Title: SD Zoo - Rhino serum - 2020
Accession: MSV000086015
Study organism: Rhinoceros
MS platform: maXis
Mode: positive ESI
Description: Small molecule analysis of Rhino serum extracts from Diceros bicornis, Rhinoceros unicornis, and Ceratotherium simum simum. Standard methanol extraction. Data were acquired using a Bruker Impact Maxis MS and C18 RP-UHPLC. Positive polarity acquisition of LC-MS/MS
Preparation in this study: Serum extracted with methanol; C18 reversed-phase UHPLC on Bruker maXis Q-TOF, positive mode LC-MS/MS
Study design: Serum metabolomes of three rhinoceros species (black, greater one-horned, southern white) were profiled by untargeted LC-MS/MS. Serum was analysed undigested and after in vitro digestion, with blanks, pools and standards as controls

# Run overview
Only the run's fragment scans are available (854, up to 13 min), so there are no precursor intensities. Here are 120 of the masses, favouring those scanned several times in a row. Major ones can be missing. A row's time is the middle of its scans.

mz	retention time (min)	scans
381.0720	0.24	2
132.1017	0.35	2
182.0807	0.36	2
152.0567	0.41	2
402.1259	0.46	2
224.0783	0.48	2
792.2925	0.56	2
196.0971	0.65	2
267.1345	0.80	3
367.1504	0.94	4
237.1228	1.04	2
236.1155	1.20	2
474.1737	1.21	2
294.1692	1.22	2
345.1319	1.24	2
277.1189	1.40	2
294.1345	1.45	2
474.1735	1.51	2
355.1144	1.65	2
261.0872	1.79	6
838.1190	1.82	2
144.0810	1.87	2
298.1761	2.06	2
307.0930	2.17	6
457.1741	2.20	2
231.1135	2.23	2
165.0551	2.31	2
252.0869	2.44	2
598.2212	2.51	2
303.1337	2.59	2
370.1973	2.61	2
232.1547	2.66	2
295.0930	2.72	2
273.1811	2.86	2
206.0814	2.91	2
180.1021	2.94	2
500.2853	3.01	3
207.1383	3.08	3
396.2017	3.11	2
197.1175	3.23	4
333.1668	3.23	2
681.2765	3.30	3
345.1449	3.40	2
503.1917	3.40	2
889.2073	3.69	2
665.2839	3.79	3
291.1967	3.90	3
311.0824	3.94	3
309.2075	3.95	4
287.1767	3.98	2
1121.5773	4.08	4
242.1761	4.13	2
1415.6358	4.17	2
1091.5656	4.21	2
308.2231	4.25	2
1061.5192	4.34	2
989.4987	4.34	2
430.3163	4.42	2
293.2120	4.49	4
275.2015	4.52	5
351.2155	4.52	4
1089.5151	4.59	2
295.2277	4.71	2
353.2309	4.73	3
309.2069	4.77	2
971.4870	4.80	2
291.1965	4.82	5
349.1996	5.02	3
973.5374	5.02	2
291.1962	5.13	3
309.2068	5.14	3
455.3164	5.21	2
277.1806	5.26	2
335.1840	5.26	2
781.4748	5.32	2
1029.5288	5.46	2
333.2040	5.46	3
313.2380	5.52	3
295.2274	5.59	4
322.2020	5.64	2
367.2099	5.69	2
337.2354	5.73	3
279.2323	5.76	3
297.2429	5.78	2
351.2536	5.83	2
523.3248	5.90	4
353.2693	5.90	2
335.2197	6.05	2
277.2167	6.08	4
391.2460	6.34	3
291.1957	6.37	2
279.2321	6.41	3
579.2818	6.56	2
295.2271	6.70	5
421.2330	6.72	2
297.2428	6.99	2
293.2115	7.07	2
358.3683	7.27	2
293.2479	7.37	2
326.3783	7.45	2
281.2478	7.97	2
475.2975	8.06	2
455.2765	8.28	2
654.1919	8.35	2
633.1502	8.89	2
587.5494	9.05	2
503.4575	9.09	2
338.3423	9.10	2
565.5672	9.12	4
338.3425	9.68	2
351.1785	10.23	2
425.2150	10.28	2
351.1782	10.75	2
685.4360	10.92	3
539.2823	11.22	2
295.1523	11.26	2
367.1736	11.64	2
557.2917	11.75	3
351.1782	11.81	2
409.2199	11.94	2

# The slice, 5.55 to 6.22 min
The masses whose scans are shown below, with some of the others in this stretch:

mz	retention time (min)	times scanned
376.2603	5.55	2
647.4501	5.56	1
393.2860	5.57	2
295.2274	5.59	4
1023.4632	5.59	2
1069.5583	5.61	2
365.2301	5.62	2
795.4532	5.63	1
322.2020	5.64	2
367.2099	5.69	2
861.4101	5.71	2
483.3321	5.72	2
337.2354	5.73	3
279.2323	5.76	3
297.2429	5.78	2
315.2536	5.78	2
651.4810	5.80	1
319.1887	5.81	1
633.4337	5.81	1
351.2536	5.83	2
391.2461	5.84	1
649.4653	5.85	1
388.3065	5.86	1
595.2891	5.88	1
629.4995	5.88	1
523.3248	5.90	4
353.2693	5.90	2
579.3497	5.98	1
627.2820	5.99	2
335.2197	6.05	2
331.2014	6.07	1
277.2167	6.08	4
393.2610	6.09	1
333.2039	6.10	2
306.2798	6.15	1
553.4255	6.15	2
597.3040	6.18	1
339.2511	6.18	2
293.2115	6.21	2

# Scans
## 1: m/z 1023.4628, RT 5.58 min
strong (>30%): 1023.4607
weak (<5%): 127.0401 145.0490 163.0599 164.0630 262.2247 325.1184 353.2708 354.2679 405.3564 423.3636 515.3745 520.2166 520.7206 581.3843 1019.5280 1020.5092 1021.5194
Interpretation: Fragments with one fitting formula: 127.0401 C6H7O3+. No formula scored well. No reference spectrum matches.

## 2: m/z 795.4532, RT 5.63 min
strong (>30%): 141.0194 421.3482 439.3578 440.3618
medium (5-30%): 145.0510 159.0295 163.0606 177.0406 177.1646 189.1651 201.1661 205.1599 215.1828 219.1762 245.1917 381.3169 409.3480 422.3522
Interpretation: Likely CC1(C)CC(=O)C2(C)CCC3(C)C(=CCC4C5(C)CCC(OC6OC(C(=O)O)C(O)C(O)C6OC6OC(CO)C(O)C(O)C6O)C(C)(CO)C5CCC43C)C2C1 or a close isomer (C42H66O14, [M+H]+).
Annotated peaks: 141.0194 = C6H5O4+; 145.0510 = C6H9O4+; 159.0295 = C6H7O5+; 163.0606 = C6H11O5+; 177.0406 = C6H9O6+; 177.1646 = C13H21+; 189.1651 = C14H21+; 205.1599 = C14H21O+; 219.1762 = C15H23O+; 245.1917 = C17H25O+; 381.3169 = C27H41O+; 409.3480 = C29H45O+; 421.3482 = C30H45O+; 439.3578 = C30H47O2+

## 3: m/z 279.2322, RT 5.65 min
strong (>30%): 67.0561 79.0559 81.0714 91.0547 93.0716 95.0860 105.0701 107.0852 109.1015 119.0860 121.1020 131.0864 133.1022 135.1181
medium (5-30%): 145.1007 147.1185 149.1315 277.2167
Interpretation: Ion formula C18H31O2+; adduct and structure open. This scan alone may not settle the call.
Annotated peaks: 91.0547 = C7H7+ loss of C11H24O2; 95.0860 = C7H11+ loss of C11H20O2; 105.0701 = C8H9+ loss of C10H22O2; 107.0852 = C8H11+ loss of C10H20O2; 109.1015 = C8H13+ loss of C10H18O2; 119.0860 = C9H11+ loss of C9H20O2; 121.1020 = C9H13+ loss of C9H18O2; 131.0864 = C10H11+; 133.1022 = C10H13+ loss of C8H18O2; 135.1181 = C10H15+ loss of C8H16O2; 147.1185 = C11H15+ loss of C7H16O2

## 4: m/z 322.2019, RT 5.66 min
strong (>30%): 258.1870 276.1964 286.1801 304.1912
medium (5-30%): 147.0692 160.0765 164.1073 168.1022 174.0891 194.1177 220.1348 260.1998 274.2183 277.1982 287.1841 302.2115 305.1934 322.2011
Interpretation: C18H28NO4+; most likely C18H27NO4 as [M+H]+. No structure assigned.
Annotated peaks: 160.0765 = C10H10NO+ loss of C8H18O3; 164.1073 = C10H14NO+ loss of C8H14O3; 168.1022 = C9H14NO2+ loss of C9H14O2; 194.1177 = C11H16NO2+ loss of C7H12O2; 220.1348 = C13H18NO2+ loss of C5H10O2; 258.1870 = C17H24NO+ loss of CH2O2 + H2O; 276.1964 = C17H26NO2+ loss of CH2O2; 286.1801 = C18H24NO2+ loss of 2 H2O; 304.1912 = C18H26NO3+ loss of H2O; 322.2011 = C18H28NO4+ precursor

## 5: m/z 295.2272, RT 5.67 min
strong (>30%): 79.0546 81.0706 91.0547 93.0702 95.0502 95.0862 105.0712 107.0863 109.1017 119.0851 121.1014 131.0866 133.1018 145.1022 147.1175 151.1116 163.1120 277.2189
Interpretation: Ion formula C18H31O3+; adduct and structure open.
Annotated peaks: 79.0546 = C6H7+; 81.0706 = C6H9+; 91.0547 = C7H7+; 93.0702 = C7H9+; 95.0502 = C6H7O+; 95.0862 = C7H11+; 105.0712 = C8H9+ loss of C10H22O3; 107.0863 = C8H11+ loss of C10H20O3; 109.1017 = C8H13+ loss of C10H18O3; 119.0851 = C9H11+ loss of C9H20O3; 121.1014 = C9H13+ loss of C9H18O3; 131.0866 = C10H11+; 133.1018 = C10H13+ loss of C8H18O3; 145.1022 = C11H13+; 147.1175 = C11H15+ loss of C7H16O3; 151.1116 = C10H15O+ loss of C8H16O2; 163.1120 = C11H15O+ loss of C7H16O2; 277.2189 = C18H29O2+ loss of H2O

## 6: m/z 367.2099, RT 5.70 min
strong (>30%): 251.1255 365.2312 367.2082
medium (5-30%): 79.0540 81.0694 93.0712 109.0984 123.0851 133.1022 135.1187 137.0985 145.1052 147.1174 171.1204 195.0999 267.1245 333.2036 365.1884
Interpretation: Best ion formula, uncertain: C18H32NaO6+. This spectrum alone may not be enough to confirm it.

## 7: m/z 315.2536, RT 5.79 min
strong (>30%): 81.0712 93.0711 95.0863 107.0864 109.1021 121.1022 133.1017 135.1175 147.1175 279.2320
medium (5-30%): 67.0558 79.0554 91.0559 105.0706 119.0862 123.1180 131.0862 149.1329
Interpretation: C18H35O4+; most likely C18H34O4 as [M+H]+. No structure assigned.
Annotated peaks: 79.0554 = C6H7+; 81.0712 = C6H9+; 93.0711 = C7H9+; 95.0863 = C7H11+; 105.0706 = C8H9+; 107.0864 = C8H11+; 109.1021 = C8H13+; 119.0862 = C9H11+; 121.1022 = C9H13+; 123.1180 = C9H15+ loss of C9H20O4; 131.0862 = C10H11+; 133.1017 = C10H13+; 135.1175 = C10H15+; 147.1175 = C11H15+; 149.1329 = C11H17+; 279.2320 = C18H31O2+ loss of 2 H2O
Structure candidates for C18H34O4 [M+H]+, most likely first: 18-hydroxy-(9,10)-epoxy-octadecanoate, O=C(O)CCCCCCCC1OC1CCCCCCCCO (0.11); something else (0.89)

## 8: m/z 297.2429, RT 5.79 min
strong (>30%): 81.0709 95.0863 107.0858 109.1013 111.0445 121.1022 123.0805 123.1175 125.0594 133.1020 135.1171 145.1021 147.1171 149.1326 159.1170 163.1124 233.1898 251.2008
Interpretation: Elutes with scan 7, and the two masses fit one molecule, C18H34O4, as [M+H]+ there and [M+H-H2O]+ here. That would make the ion C18H33O3+.
Annotated peaks: 81.0709 = C6H9+; 95.0863 = C7H11+; 107.0858 = C8H11+ loss of C10H22O3; 109.1013 = C8H13+ loss of C10H20O3; 111.0445 = C6H7O2+ loss of C12H26O; 121.1022 = C9H13+ loss of C9H20O3; 123.0805 = C8H11O+ loss of C10H22O2; 123.1175 = C9H15+ loss of C9H18O3; 125.0594 = C7H9O2+ loss of C11H24O; 133.1020 = C10H13+; 135.1171 = C10H15+ loss of C8H18O3; 145.1021 = C11H13+; 147.1171 = C11H15+; 149.1326 = C11H17+ loss of C7H16O3; 159.1170 = C12H15+; 163.1124 = C11H15O+; 233.1898 = C16H25O+; 251.2008 = C16H27O2+ loss of C2H6O

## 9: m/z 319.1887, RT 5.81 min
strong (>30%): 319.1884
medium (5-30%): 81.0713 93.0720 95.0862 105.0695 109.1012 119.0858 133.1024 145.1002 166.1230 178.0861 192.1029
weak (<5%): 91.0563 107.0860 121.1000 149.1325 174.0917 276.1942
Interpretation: Fragments with one fitting formula: 149.1325 C11H17+, 133.1024 C10H13+, 119.0858 C9H11+, 109.1012 C8H13+, 107.0860 C8H11+, 95.0862 C7H11+, 81.0713 C6H9+. No formula scored well. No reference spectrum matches.

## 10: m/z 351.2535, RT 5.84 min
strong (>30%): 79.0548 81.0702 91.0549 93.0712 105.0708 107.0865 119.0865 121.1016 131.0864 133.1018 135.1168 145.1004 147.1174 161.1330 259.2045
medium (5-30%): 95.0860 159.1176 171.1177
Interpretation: C21H35O4+; most likely C21H34O4 as [M+H]+. No structure assigned.
Annotated peaks: 79.0548 = C6H7+; 81.0702 = C6H9+; 91.0549 = C7H7+; 93.0712 = C7H9+; 95.0860 = C7H11+; 105.0708 = C8H9+; 107.0865 = C8H11+; 119.0865 = C9H11+; 121.1016 = C9H13+; 131.0864 = C10H11+; 133.1018 = C10H13+; 135.1168 = C10H15+; 147.1174 = C11H15+; 159.1176 = C12H15+ loss of C9H20O4; 161.1330 = C12H17+ loss of C9H18O4; 171.1177 = C13H15+

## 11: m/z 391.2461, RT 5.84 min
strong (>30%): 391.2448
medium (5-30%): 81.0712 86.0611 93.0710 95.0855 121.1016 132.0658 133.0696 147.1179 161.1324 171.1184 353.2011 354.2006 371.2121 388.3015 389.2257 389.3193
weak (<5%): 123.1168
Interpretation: Fragments with one fitting formula: 171.1184 C13H15+, 147.1179 C11H15+, 132.0658 C5H10NO3+, 123.1168 C9H15+, 121.1016 C9H13+, 95.0855 C7H11+, 93.0710 C7H9+, 86.0611 C4H8NO+, 81.0712 C6H9+. No formula scored well. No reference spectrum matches.

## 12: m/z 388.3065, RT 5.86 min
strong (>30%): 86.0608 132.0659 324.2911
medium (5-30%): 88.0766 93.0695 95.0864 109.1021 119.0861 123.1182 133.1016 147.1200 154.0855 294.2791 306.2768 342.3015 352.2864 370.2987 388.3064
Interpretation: C21H42NO5+; most likely C21H41NO5 as [M+H]+. No structure assigned.
Annotated peaks: 86.0608 = C4H8NO+; 88.0766 = C4H10NO+; 93.0695 = C7H9+; 95.0864 = C7H11+; 109.1021 = C8H13+; 119.0861 = C9H11+; 123.1182 = C9H15+; 132.0659 = C5H10NO3+; 133.1016 = C10H13+; 294.2791 = C19H36NO+ loss of C2H6O4; 324.2911 = C20H38NO2+ loss of CH2O2 + H2O; 342.3015 = C20H40NO3+ loss of CH2O2; 352.2864 = C21H38NO3+ loss of 2 H2O; 370.2987 = C21H40NO4+ loss of H2O; 388.3064 = C21H42NO5+ precursor
Structure candidates for C21H41NO5 [M+H]+, most likely first: Mycestericin F, CCCCCCC(=O)CCCCCCCCCCC(O)C(N)(CO)C(=O)O (0.40); something else (0.60)

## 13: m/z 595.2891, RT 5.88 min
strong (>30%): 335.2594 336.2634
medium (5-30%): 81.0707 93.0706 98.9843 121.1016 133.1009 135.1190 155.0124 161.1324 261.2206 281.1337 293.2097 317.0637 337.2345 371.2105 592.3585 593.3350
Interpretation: A weak lead: LPI 18:3, C27H47O12P, [M+H]+.
Annotated peaks: 81.0707 = C6H9+; 93.0706 = C7H9+; 98.9843 = H4O4P+; 121.1016 = C9H13+; 133.1009 = C10H13+; 161.1324 = C12H17+; 261.2206 = C18H29O+; 281.1337 = C22H17+; 317.0637 = C9H18O10P+; 335.2594 = C21H35O3+; 371.2105 = C19H31O7+

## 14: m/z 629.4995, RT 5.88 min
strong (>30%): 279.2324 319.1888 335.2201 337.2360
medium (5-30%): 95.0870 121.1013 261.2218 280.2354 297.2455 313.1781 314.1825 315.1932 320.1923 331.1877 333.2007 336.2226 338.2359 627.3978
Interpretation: Fragments with one fitting formula: 121.1013 C9H13+, 95.0870 C7H11+. No formula scored well. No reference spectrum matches.

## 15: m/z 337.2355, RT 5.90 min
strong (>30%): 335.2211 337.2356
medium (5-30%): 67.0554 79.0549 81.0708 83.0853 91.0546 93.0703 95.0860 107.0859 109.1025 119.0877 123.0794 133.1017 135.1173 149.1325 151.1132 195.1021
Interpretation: Elutes with scan 7, and the two masses fit one molecule, C18H34O4, as [M+H]+ there and [M+Na]+ here. So this ion is probably C18H34NaO4+.

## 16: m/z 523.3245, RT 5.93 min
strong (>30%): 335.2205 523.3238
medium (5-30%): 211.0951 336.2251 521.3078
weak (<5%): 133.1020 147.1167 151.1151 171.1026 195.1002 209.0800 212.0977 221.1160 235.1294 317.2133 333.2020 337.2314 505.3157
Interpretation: C27H48NaO8+; most likely C27H48O8 as [M+Na]+. No structure assigned.
Annotated peaks: 133.1020 = C10H13+; 171.1026 = C9H15O3+; 195.1002 = C9H16NaO3+; 211.0951 = C9H16NaO4+; 221.1160 = C11H18NaO3+; 335.2205 = C18H32NaO4+ loss of C9H16O4; 505.3157 = C27H46NaO7+ loss of H2O; 523.3238 = C27H48NaO8+ precursor

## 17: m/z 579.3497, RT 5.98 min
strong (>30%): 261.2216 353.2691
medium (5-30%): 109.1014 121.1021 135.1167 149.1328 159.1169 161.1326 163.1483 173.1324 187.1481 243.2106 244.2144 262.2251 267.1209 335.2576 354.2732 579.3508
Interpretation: Fragments with one fitting formula: 163.1483 C12H19+, 161.1326 C12H17+, 159.1169 C12H15+, 149.1328 C11H17+, 121.1021 C9H13+, 109.1014 C8H13+. No formula scored well. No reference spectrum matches.

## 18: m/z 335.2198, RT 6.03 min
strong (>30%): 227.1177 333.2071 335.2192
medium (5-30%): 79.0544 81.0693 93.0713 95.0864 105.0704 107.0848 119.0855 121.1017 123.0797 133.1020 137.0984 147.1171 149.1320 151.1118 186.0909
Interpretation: Best ion formula, uncertain: C18H32NaO4+.

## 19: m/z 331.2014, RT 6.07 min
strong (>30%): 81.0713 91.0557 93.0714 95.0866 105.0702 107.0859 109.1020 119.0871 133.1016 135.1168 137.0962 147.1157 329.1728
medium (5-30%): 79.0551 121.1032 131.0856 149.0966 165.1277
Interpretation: Fragments with one fitting formula: 135.1168 C10H15+, 133.1016 C10H13+, 131.0856 C10H11+, 119.0871 C9H11+, 109.1020 C8H13+, 107.0859 C8H11+, 105.0702 C8H9+, 95.0866 C7H11+, 93.0714 C7H9+, 91.0557 C7H7+, 81.0713 C6H9+, 79.0551 C6H7+. Possible markers: 91.0557 (benzyl or tropylium). Candidate ion formulas, none certain: C19H27N2O3+, score 0.43. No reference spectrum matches.

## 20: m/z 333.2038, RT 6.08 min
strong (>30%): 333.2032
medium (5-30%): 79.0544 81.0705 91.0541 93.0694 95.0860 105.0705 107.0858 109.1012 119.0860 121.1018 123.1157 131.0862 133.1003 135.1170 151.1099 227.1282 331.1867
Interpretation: Best ion formula, uncertain: C18H30NaO4+.
Annotated peaks: 79.0544 = C6H7+; 81.0705 = C6H9+; 91.0541 = C7H7+; 93.0694 = C7H9+; 95.0860 = C7H11+; 105.0705 = C8H9+; 107.0858 = C8H11+; 109.1012 = C8H13+; 119.0860 = C9H11+; 121.1018 = C9H13+; 131.0862 = C10H11+; 135.1170 = C10H15+ loss of C8H15NaO4; 151.1099 = C8H16NaO+ loss of C10H14O3; 227.1282 = C12H19O4+ loss of C6H11Na; 333.2032 = C18H30NaO4+ precursor

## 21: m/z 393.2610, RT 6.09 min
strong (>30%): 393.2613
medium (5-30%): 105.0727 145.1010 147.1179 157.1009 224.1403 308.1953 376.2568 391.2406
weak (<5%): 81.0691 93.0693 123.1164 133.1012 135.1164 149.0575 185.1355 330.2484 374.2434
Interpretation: Best ion formula, uncertain: C21H38NaO5+. This spectrum alone may not be enough to confirm it.

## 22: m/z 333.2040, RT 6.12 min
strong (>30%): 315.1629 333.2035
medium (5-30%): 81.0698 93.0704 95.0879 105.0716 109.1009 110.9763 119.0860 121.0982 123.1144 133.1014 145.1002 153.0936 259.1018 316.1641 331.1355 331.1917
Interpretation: Best ion formula, uncertain: C18H30NaO4+.

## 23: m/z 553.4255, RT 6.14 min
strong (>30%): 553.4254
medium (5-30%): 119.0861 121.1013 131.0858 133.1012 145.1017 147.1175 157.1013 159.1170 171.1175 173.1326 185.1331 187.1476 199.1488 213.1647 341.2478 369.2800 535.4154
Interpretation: Best ion formula, uncertain: C36H57O4+.
Annotated peaks: 119.0861 = C9H11+; 121.1013 = C9H13+; 131.0858 = C10H11+; 133.1012 = C10H13+; 145.1017 = C11H13+; 147.1175 = C11H15+; 157.1013 = C12H13+; 159.1170 = C12H15+; 171.1175 = C13H15+; 173.1326 = C13H17+; 185.1331 = C14H17+; 199.1488 = C15H19+; 213.1647 = C16H21+; 341.2478 = C23H33O2+; 369.2800 = C25H37O2+ loss of C11H20O2; 535.4154 = C36H55O3+ loss of H2O; 553.4254 = C36H57O4+ precursor

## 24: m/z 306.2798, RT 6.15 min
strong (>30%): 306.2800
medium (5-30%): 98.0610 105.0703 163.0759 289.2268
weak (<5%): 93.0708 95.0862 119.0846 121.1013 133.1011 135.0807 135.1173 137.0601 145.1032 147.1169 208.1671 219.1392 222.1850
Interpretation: Best ion formula, uncertain: C20H36NO+.

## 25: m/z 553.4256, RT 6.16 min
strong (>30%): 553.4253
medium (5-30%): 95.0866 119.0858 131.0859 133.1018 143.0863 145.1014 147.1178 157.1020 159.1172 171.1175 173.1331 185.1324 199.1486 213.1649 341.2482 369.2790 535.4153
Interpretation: Best ion formula, uncertain: C36H57O4+.
Annotated peaks: 95.0866 = C7H11+; 119.0858 = C9H11+; 131.0859 = C10H11+; 133.1018 = C10H13+; 143.0863 = C11H11+; 145.1014 = C11H13+; 147.1178 = C11H15+; 157.1020 = C12H13+; 159.1172 = C12H15+; 171.1175 = C13H15+; 173.1331 = C13H17+; 185.1324 = C14H17+; 199.1486 = C15H19+; 213.1649 = C16H21+; 341.2482 = C23H33O2+; 369.2790 = C25H37O2+ loss of C11H20O2; 535.4153 = C36H55O3+ loss of H2O; 553.4253 = C36H57O4+ precursor

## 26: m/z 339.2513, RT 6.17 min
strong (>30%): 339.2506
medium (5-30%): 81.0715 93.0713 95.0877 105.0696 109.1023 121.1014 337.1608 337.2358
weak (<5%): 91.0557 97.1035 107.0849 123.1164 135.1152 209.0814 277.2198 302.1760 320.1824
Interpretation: Ion formula C18H36NaO4+; adduct and structure open. This scan alone may not settle the call.

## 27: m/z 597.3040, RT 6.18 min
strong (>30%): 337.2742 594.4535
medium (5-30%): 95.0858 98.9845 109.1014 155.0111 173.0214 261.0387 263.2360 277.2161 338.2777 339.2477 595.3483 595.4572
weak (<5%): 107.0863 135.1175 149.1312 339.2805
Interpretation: A weak lead: LPI 18:2, C27H49O12P, [M+H]+.
Annotated peaks: 95.0858 = C7H11+; 98.9845 = H4O4P+; 107.0863 = C8H11+; 109.1014 = C8H13+; 135.1175 = C10H15+; 155.0111 = C3H8O5P+; 173.0214 = C3H10O6P+; 261.0387 = C6H14O9P+; 277.2161 = C18H29O2+; 337.2742 = C21H37O3+

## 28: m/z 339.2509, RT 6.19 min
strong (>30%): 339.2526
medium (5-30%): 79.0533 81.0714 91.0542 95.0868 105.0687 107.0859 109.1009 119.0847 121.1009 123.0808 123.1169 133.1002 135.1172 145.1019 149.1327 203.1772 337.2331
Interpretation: Ion formula C18H36NaO4+; adduct and structure open.
Annotated peaks: 91.0542 = C7H7+; 95.0868 = C7H11+; 107.0859 = C8H11+; 109.1009 = C8H13+; 121.1009 = C9H13+; 123.0808 = C8H11O+; 123.1169 = C9H15+; 135.1172 = C10H15+; 145.1019 = C11H13+; 149.1327 = C11H17+; 339.2526 = C18H36NaO4+ precursor

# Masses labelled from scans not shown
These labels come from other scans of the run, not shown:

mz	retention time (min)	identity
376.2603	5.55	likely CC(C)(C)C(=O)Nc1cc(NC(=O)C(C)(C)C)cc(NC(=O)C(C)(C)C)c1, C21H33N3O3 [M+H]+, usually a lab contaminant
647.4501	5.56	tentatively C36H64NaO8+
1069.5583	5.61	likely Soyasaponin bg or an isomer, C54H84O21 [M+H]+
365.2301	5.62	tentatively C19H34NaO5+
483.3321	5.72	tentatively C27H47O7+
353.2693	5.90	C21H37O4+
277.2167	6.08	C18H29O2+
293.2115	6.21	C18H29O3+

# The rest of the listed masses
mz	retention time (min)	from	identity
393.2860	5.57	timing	probably [M+NH4]+ of the molecule that gives 376.2603 (C21H33N3O3), usually a lab contaminant
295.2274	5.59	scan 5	C18H31O3+
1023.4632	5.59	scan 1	unknown
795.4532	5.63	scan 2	likely CC1(C)CC(=O)C2(C)CCC3(C)C(=CCC4C5(C)CCC(OC6OC(C(=O)O)C(O)C(O)C6OC6OC(CO)C(O)C(O)C6O)C(C)(CO)C5CCC43C)C2C1 or an isomer, C42H66O14 [M+H]+
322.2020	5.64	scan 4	probably C18H27NO4 [M+H]+
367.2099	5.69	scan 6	tentatively C18H32NaO6+
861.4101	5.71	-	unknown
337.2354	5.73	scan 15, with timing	probably [M+Na]+ of the molecule that gives 315.2536 (C18H34O4)
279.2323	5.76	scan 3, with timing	probably [M+H-2H2O]+ of the molecule that gives 315.2536 (C18H34O4)
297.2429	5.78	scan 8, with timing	probably [M+H-H2O]+ of the molecule that gives 315.2536 (C18H34O4)
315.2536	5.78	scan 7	probably C18H34O4 [M+H]+
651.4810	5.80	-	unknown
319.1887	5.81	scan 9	unknown
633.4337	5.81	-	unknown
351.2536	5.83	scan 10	probably C21H34O4 [M+H]+
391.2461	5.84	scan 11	unknown
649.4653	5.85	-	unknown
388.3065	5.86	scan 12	probably C21H41NO5 [M+H]+
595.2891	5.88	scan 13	tentatively LPI 18:3, C27H47O12P [M+H]+
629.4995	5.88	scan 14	unknown
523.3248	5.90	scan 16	probably C27H48O8 [M+Na]+
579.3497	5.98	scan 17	unknown
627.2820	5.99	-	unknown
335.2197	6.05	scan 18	tentatively C18H32NaO4+
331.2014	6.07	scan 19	unknown
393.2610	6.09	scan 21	tentatively C21H38NaO5+
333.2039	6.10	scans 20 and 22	tentatively C18H30NaO4+
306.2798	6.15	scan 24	tentatively C20H36NO+
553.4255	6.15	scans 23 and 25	tentatively C36H57O4+
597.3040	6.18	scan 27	tentatively LPI 18:2, C27H49O12P [M+H]+
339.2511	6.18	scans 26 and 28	probably C18H36NaO4+

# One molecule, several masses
- At 5.55 min, 2 masses probably come from one molecule, likely CC(C)(C)C(=O)Nc1cc(NC(=O)C(C)(C)C)cc(NC(=O)C(C)(C)C)c1 (C21H33N3O3), usually a lab contaminant: 376.2603 [M+H]+ and 393.2860 [M+NH4]+.
- At 5.78 min, 4 masses probably come from one molecule, C18H34O4: 315.2536 [M+H]+, 337.2354 [M+Na]+, 297.2429 [M+H-H2O]+ and 279.2323 [M+H-2H2O]+.